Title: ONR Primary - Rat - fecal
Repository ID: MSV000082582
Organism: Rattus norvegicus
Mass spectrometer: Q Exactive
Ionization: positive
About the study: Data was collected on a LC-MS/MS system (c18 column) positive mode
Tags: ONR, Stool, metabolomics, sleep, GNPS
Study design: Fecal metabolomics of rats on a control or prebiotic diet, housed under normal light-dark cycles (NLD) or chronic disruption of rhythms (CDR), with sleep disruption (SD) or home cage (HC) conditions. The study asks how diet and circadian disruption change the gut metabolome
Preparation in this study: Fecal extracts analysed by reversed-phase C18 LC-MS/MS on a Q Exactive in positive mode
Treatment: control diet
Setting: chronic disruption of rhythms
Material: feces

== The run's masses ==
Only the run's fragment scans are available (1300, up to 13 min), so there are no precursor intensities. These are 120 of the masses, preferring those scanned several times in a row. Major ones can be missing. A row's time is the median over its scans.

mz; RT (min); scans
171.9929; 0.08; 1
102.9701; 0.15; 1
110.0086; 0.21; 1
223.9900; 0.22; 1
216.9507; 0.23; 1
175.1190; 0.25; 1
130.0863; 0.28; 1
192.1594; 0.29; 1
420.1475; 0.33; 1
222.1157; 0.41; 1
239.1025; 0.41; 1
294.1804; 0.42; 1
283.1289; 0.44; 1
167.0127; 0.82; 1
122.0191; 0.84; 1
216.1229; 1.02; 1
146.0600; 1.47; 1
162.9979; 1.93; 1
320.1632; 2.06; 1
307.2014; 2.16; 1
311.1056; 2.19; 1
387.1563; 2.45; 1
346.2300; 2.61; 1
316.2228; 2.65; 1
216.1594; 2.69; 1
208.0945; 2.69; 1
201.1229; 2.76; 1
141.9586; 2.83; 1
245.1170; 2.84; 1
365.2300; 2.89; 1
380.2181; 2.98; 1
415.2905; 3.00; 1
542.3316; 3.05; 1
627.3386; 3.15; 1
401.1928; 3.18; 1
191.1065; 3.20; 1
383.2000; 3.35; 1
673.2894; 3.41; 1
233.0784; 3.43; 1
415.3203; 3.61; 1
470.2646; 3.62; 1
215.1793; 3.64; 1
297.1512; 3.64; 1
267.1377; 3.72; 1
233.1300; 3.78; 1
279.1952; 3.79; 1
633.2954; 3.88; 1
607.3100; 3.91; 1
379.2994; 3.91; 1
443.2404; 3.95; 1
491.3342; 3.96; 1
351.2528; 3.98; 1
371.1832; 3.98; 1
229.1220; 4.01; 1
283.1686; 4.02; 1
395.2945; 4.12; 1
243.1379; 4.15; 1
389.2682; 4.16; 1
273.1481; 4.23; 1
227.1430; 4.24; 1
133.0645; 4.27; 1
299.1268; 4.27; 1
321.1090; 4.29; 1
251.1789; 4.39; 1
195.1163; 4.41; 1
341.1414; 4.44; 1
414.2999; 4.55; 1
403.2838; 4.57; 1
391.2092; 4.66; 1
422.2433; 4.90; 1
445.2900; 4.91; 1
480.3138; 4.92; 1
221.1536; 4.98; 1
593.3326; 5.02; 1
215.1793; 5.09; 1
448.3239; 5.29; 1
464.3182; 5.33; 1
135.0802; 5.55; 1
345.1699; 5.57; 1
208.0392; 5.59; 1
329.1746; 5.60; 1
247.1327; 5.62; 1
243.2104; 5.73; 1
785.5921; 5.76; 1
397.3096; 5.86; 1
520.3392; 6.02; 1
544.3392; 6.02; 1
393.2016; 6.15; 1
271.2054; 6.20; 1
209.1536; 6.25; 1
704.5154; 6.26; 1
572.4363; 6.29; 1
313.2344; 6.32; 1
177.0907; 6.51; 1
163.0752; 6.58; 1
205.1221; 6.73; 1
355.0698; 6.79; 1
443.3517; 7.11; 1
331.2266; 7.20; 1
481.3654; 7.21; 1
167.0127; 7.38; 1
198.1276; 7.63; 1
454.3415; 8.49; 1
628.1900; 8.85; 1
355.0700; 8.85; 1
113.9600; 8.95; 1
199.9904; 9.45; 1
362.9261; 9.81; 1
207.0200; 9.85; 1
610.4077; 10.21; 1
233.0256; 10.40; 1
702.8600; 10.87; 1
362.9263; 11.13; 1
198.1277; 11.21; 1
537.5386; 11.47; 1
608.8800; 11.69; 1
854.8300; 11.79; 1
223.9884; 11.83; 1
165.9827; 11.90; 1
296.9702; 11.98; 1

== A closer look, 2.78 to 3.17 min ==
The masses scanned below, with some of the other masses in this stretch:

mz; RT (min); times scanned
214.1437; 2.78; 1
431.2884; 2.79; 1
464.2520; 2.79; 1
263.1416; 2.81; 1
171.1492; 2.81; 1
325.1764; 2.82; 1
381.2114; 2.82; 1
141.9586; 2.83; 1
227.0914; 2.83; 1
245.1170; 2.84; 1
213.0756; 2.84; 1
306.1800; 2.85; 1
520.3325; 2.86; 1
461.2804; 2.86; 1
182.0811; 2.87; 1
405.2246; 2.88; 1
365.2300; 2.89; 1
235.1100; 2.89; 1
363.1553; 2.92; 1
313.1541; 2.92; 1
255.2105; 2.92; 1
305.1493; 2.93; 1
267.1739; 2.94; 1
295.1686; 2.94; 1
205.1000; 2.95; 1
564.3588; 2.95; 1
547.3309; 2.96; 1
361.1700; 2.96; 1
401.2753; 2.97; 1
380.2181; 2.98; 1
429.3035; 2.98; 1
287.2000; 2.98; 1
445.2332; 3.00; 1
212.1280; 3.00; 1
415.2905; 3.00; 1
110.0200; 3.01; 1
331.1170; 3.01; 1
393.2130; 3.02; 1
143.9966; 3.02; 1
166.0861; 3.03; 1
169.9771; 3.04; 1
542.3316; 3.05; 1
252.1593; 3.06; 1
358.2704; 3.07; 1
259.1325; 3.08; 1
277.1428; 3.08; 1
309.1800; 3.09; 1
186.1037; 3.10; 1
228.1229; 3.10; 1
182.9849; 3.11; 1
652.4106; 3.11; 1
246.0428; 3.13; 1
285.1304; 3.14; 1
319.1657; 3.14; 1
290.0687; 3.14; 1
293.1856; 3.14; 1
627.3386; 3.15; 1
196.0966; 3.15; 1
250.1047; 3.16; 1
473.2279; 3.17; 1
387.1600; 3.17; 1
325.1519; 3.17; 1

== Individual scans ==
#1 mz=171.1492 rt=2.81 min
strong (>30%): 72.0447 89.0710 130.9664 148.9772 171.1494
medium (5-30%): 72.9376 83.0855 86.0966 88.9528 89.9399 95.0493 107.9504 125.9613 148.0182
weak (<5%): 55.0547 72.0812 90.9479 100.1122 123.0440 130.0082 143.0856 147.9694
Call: Ion formula probably C9H19N2O+. Much of the strong signal is not assigned to this ion.

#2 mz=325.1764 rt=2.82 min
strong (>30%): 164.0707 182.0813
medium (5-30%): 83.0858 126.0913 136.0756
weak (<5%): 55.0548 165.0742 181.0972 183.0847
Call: Ion formula probably C19H26NaO3+. This ion alone may not settle the call. Much of the strong signal is not assigned to this ion.

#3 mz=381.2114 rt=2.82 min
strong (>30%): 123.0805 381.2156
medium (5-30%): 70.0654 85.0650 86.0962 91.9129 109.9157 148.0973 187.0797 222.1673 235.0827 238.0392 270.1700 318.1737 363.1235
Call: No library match. No confident formula. Fragments with one fitting formula: 148.0973 C6H14NO3+, 123.0805 C8H11O+, 86.0962 C5H12N+, 85.0650 C5H9O+, 70.0654 C4H8N+.

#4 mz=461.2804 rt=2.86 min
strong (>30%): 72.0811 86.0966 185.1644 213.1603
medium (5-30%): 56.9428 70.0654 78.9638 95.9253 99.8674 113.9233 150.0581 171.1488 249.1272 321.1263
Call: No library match. Tentative formulas, best first: C29H37N2O3+ 0.20. Fragments with one fitting formula: 86.0966 C5H12N+, 72.0811 C4H10N+, 70.0654 C4H8N+.

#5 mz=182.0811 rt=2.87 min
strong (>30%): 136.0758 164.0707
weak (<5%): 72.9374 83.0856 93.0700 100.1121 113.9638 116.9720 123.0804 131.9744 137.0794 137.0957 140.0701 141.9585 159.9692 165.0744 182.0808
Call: The ion is C9H12NO3+. (p = 1.00).
Peak formulas, by exact mass: m/z 136.0758 C8H10NO+ loss of CH2O2; m/z 164.0707 C9H10NO2+ loss of H2O; m/z 182.0808 C9H12NO3+ precursor

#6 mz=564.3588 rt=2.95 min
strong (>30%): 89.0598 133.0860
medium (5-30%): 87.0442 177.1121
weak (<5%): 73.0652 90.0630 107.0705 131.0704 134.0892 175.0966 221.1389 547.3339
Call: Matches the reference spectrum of dodecaethylene glycol. Formula C24H50O13, ion [M+NH4]+, structure OCCOCCOCCOCCOCCOCCOCCOCCOCCOCCOCCOCCO. Class: Organic oxygen compounds / Organooxygen compounds.
Peak formulas, by exact mass: m/z 73.0652 C4H9O+; m/z 87.0442 C4H7O2+; m/z 89.0598 C4H9O2+ (*CCOCCO); m/z 131.0704 C6H11O3+; m/z 133.0860 C6H13O3+ (*CCOCCOCCO); m/z 175.0966 C8H15O4+; m/z 177.1121 C8H17O4+ (*CCOCCOCCOCCO); m/z 221.1389 C10H21O5+ (*CCOCCOCCOCCOCCO); m/z 547.3339 C24H51O13+ loss of NH3

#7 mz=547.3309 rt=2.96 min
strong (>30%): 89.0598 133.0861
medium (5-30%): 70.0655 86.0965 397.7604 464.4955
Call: Appears at about the same time as scan 6, and together they fit one molecule, C24H50O13, as [M+NH4]+ there and [M+H]+ here. Going by this scan only: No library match. No confident formula. Fragments with one fitting formula: 133.0861 C6H13O3+, 89.0598 C4H9O2+, 86.0965 C5H12N+, 70.0655 C4H8N+.

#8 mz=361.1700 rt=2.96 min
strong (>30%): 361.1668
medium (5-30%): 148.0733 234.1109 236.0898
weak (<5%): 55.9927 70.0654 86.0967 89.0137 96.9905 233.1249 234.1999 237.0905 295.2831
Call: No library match. No confident formula. Fragments with one fitting formula: 86.0967 C5H12N+, 70.0654 C4H8N+.

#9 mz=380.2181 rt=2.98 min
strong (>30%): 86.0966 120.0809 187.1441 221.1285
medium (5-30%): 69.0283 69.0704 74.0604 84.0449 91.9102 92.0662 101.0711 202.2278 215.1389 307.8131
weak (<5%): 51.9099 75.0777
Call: C19H30N3O5+; most likely C19H29N3O5 as [M+H]+. No structure assigned. (p = 0.95). Class: Polypeptides.
Peak formulas, by exact mass: m/z 69.0704 C5H9+; m/z 74.0604 C3H8NO+; m/z 84.0449 C4H6NO+; m/z 86.0966 C5H12N+; m/z 101.0711 C4H9N2O+; m/z 120.0809 C8H10N+; m/z 187.1441 C9H19N2O2+ loss of C10H11NO3; m/z 215.1389 C10H19N2O3+ loss of C9H11NO2; m/z 221.1285 C12H17N2O2+ loss of C7H13NO3
Ranked candidates for C19H29N3O5 [M+H]+: Thr-Phe-Ile, CCC(C)C(NC(=O)C(Cc1ccccc1)NC(=O)C(N)C(C)O)C(=O)O: 0.16; Thr-Phe-Leu, CC(C)CC(NC(=O)C(Cc1ccccc1)NC(=O)C(N)C(C)O)C(=O)O: 0.05; none of these: 0.79

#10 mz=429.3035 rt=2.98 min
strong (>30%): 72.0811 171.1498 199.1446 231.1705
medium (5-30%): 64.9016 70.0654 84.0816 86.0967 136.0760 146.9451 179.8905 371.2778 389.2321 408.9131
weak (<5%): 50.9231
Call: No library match. No confident formula. Fragments with one fitting formula: 171.1498 C9H19N2O+, 136.0760 C8H10NO+, 86.0967 C5H12N+, 72.0811 C4H10N+, 70.0654 C4H8N+.

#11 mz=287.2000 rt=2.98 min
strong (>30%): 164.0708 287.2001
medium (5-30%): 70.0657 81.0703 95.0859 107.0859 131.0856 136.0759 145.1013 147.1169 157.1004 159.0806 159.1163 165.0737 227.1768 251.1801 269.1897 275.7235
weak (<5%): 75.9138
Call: The ion is C19H27O2+. This scan alone may not settle the call. Much of the strong signal is not assigned to this ion.

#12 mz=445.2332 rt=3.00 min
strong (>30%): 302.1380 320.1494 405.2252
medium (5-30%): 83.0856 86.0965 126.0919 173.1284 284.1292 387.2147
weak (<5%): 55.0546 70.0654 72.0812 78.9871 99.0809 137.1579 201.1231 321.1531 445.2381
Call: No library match. No confident formula. Fragments with one fitting formula: 173.1284 C8H17N2O2+, 126.0919 C7H12NO+, 86.0965 C5H12N+, 83.0856 C6H11+.

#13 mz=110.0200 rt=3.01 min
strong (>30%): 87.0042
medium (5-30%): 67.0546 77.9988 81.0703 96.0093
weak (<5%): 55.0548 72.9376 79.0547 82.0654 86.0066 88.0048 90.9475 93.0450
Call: Reads as inorganic or metal-containing ion. This scan alone may not settle the call. (p = 0.90)

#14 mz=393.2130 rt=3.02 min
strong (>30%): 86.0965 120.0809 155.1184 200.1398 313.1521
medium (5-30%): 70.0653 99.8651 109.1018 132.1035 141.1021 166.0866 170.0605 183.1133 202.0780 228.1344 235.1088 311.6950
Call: C19H29N4O5+; most likely C19H28N4O5 as [M+H]+. No structure assigned. (p = 0.98). Class: Polypeptides.
Peak formulas, by exact mass: m/z 70.0653 C4H8N+; m/z 86.0965 C5H12N+; m/z 109.1018 C8H13+; m/z 120.0809 C8H10N+; m/z 141.1021 C7H13N2O+; m/z 155.1184 C8H15N2O+; m/z 166.0866 C9H12NO2+; m/z 170.0605 C11H8NO+; m/z 183.1133 C9H15N2O2+; m/z 200.1398 C9H18N3O2+ loss of C10H11NO3; m/z 228.1344 C10H18N3O3+ loss of C9H11NO2; m/z 235.1088 C12H15N2O3+ loss of C7H14N2O2; m/z 313.1521 C13H21N4O5+ loss of C6H8
Ranked candidates for C19H28N4O5 [M+H]+: Asn-Leu-Phe, CC(C)CC(NC(=O)C(N)CC(N)=O)C(=O)NC(Cc1ccccc1)C(=O)O: 0.12; Asn-Ile-Phe, CCC(C)C(NC(=O)C(N)CC(N)=O)C(=O)NC(Cc1ccccc1)C(=O)O: 0.03; none of these: 0.85

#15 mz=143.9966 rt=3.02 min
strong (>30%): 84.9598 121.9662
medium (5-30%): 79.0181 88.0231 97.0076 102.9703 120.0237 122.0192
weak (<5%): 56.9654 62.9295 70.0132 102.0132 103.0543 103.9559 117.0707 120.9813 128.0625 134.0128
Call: Reads as inorganic or metal-containing ion. (p = 0.80)

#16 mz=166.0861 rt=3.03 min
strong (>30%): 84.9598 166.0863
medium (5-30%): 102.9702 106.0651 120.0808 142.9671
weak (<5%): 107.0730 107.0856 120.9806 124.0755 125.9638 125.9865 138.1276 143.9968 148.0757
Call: The ion is C9H12NO2+. Much of the strong signal is not assigned to this ion.

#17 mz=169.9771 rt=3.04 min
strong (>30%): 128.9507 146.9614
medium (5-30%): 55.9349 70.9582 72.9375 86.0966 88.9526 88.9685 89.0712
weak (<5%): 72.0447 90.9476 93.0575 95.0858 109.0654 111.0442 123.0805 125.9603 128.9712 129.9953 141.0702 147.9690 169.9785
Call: Reads as inorganic or metal-containing ion. (p = 0.80)

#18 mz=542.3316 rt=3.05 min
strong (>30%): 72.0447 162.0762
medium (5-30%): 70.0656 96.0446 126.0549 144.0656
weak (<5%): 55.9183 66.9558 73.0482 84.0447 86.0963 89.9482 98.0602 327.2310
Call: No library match. Tentative formulas, best first: C28H48NO9+ 0.87. Under C28H48NO9+: peaks explained: 162.0762 C6H12NO4+, 144.0656 C6H10NO3+, 126.0549 C6H8NO2+, 98.0602 C5H8NO+, 96.0446 C5H6NO+, 72.0447 C3H6NO+, 70.0656 C4H8N+.

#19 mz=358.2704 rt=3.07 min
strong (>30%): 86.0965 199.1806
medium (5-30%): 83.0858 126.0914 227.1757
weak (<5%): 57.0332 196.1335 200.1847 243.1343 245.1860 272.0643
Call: C18H36N3O4+; most likely C18H35N3O4 as [M+H]+. No structure assigned. (p = 0.97).
Peak formulas, by exact mass: m/z 83.0858 C6H11+; m/z 86.0965 C5H12N+; m/z 126.0914 C7H12NO+; m/z 199.1806 C11H23N2O+ loss of C7H13NO3; m/z 227.1757 C12H23N2O2+ loss of C6H13NO2
Ranked candidates for C18H35N3O4 [M+H]+: Leu-leu-leu, CC(C)CC(N)C(=O)NC(CC(C)C)C(=O)NC(CC(C)C)C(=O)O: 0.15; Ile-Ile-Ile, CCC(C)C(N)C(=O)NC(C(=O)NC(C(=O)O)C(C)CC)C(C)CC: 0.04; none of these: 0.81

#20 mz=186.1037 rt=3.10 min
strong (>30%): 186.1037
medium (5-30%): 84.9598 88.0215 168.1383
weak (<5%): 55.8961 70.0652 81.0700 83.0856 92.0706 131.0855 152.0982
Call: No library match. No confident formula. Fragments with one fitting formula: 131.0855 C10H11+, 83.0856 C6H11+, 81.0700 C6H9+, 70.0652 C4H8N+.

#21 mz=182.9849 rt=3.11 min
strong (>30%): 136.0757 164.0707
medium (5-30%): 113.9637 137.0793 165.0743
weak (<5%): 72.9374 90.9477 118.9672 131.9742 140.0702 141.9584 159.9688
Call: Probably not a sample metabolite as such: iron adduct ion, FeC5H7N2O2+. This scan alone may not settle the call. (p = 0.92)

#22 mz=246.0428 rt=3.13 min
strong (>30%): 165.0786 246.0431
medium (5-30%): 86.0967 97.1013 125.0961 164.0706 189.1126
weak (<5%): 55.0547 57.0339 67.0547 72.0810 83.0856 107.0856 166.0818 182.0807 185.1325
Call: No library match. Tentative formulas, best first: C9H12NO5S+ 0.78. The first would be C9H11NO5S as [M+H]+. Under C9H12NO5S+: assigned ions: 164.0706 C9H10NO2+, 83.0856 C6H11+.

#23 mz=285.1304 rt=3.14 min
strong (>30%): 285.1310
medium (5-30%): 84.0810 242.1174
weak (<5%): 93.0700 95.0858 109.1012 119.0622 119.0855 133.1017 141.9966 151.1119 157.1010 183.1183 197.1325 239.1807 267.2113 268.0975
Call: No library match. No confident formula. Fragments with one fitting formula: 157.1010 C12H13+, 133.1017 C10H13+, 119.0855 C9H11+, 109.1012 C8H13+, 95.0858 C7H11+, 93.0700 C7H9+, 84.0810 C5H10N+.

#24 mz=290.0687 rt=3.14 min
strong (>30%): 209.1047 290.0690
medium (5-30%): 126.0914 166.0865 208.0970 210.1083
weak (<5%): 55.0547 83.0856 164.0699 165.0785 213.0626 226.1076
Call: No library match. Tentative formulas, best first: C11H16NO6S+ 0.81. The first would be C11H15NO6S as [M+H]+. Under C11H16NO6S+: fragments: 208.0970 C11H14NO3+, 166.0865 C9H12NO2+, 126.0914 C7H12NO+.

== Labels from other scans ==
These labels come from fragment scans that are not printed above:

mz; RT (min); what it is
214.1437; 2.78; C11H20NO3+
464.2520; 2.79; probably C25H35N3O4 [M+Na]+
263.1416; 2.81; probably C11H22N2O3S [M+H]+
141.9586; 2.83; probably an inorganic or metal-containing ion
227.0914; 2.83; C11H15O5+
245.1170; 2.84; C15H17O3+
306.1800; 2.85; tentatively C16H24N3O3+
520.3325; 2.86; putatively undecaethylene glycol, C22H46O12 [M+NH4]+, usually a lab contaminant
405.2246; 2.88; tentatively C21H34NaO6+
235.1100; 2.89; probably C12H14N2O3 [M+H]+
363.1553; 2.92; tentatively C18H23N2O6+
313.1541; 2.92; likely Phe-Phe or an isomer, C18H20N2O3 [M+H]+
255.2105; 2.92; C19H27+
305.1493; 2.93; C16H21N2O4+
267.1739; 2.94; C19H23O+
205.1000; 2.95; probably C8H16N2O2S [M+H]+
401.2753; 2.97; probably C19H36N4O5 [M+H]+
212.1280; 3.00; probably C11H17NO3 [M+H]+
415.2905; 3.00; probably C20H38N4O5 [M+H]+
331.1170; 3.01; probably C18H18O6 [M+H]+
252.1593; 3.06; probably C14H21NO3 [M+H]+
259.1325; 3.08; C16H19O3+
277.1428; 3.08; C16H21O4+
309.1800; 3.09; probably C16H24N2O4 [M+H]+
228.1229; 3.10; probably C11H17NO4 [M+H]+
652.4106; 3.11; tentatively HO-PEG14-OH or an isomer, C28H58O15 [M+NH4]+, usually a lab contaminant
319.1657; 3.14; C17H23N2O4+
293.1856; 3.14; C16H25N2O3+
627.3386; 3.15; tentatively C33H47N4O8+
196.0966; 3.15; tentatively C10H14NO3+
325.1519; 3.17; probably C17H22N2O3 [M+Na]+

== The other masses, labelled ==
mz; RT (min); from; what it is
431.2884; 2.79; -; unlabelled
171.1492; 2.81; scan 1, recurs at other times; tentatively C9H19N2O+ (the spectrum may be mixed) (perhaps background, or a peak's tail)
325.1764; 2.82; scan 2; tentatively C19H26NaO3+ (the spectrum may be mixed)
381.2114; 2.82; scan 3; unlabelled
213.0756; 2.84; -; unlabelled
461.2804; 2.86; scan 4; unlabelled
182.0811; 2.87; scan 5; C9H12NO3+
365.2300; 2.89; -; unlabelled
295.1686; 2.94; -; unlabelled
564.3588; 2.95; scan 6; putatively dodecaethylene glycol, C24H50O13 [M+NH4]+, usually a lab contaminant
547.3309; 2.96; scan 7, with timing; probably [M+H]+ of the molecule that gives 564.3588 (putatively dodecaethylene glycol), usually a lab contaminant
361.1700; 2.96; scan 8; unlabelled
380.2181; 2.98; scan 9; probably C19H29N3O5 [M+H]+
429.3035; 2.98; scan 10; unlabelled
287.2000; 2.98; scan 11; probably C19H27O2+ (the spectrum may be mixed)
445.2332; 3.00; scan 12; unlabelled
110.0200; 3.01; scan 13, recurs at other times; probably an inorganic or metal-containing ion (perhaps background, or a peak's tail)
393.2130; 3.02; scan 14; probably C19H28N4O5 [M+H]+
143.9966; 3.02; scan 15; probably an inorganic or metal-containing ion
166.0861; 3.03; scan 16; probably C9H12NO2+ (the spectrum may be mixed)
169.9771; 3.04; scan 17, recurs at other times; probably an inorganic or metal-containing ion (perhaps background, or a peak's tail)
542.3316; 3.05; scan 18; unlabelled
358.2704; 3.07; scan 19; probably C18H35N3O4 [M+H]+
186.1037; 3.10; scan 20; unlabelled
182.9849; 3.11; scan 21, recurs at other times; probably an iron adduct ion (perhaps background, or a peak's tail)
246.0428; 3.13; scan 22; unlabelled
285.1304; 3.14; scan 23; unlabelled
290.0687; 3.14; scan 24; unlabelled
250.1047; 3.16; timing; probably [M+Na]+ of the molecule that gives 228.1229 (C11H17NO4)
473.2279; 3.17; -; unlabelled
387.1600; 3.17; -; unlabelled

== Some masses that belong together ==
- At 2.95 min, 2 masses probably come from one molecule, putatively dodecaethylene glycol (C24H50O13), usually a lab contaminant: 564.3588 [M+NH4]+ and 547.3309 [M+H]+.
- At 3.10 min, 2 masses probably come from one molecule, C11H17NO4: 228.1229 [M+H]+ and 250.1047 [M+Na]+.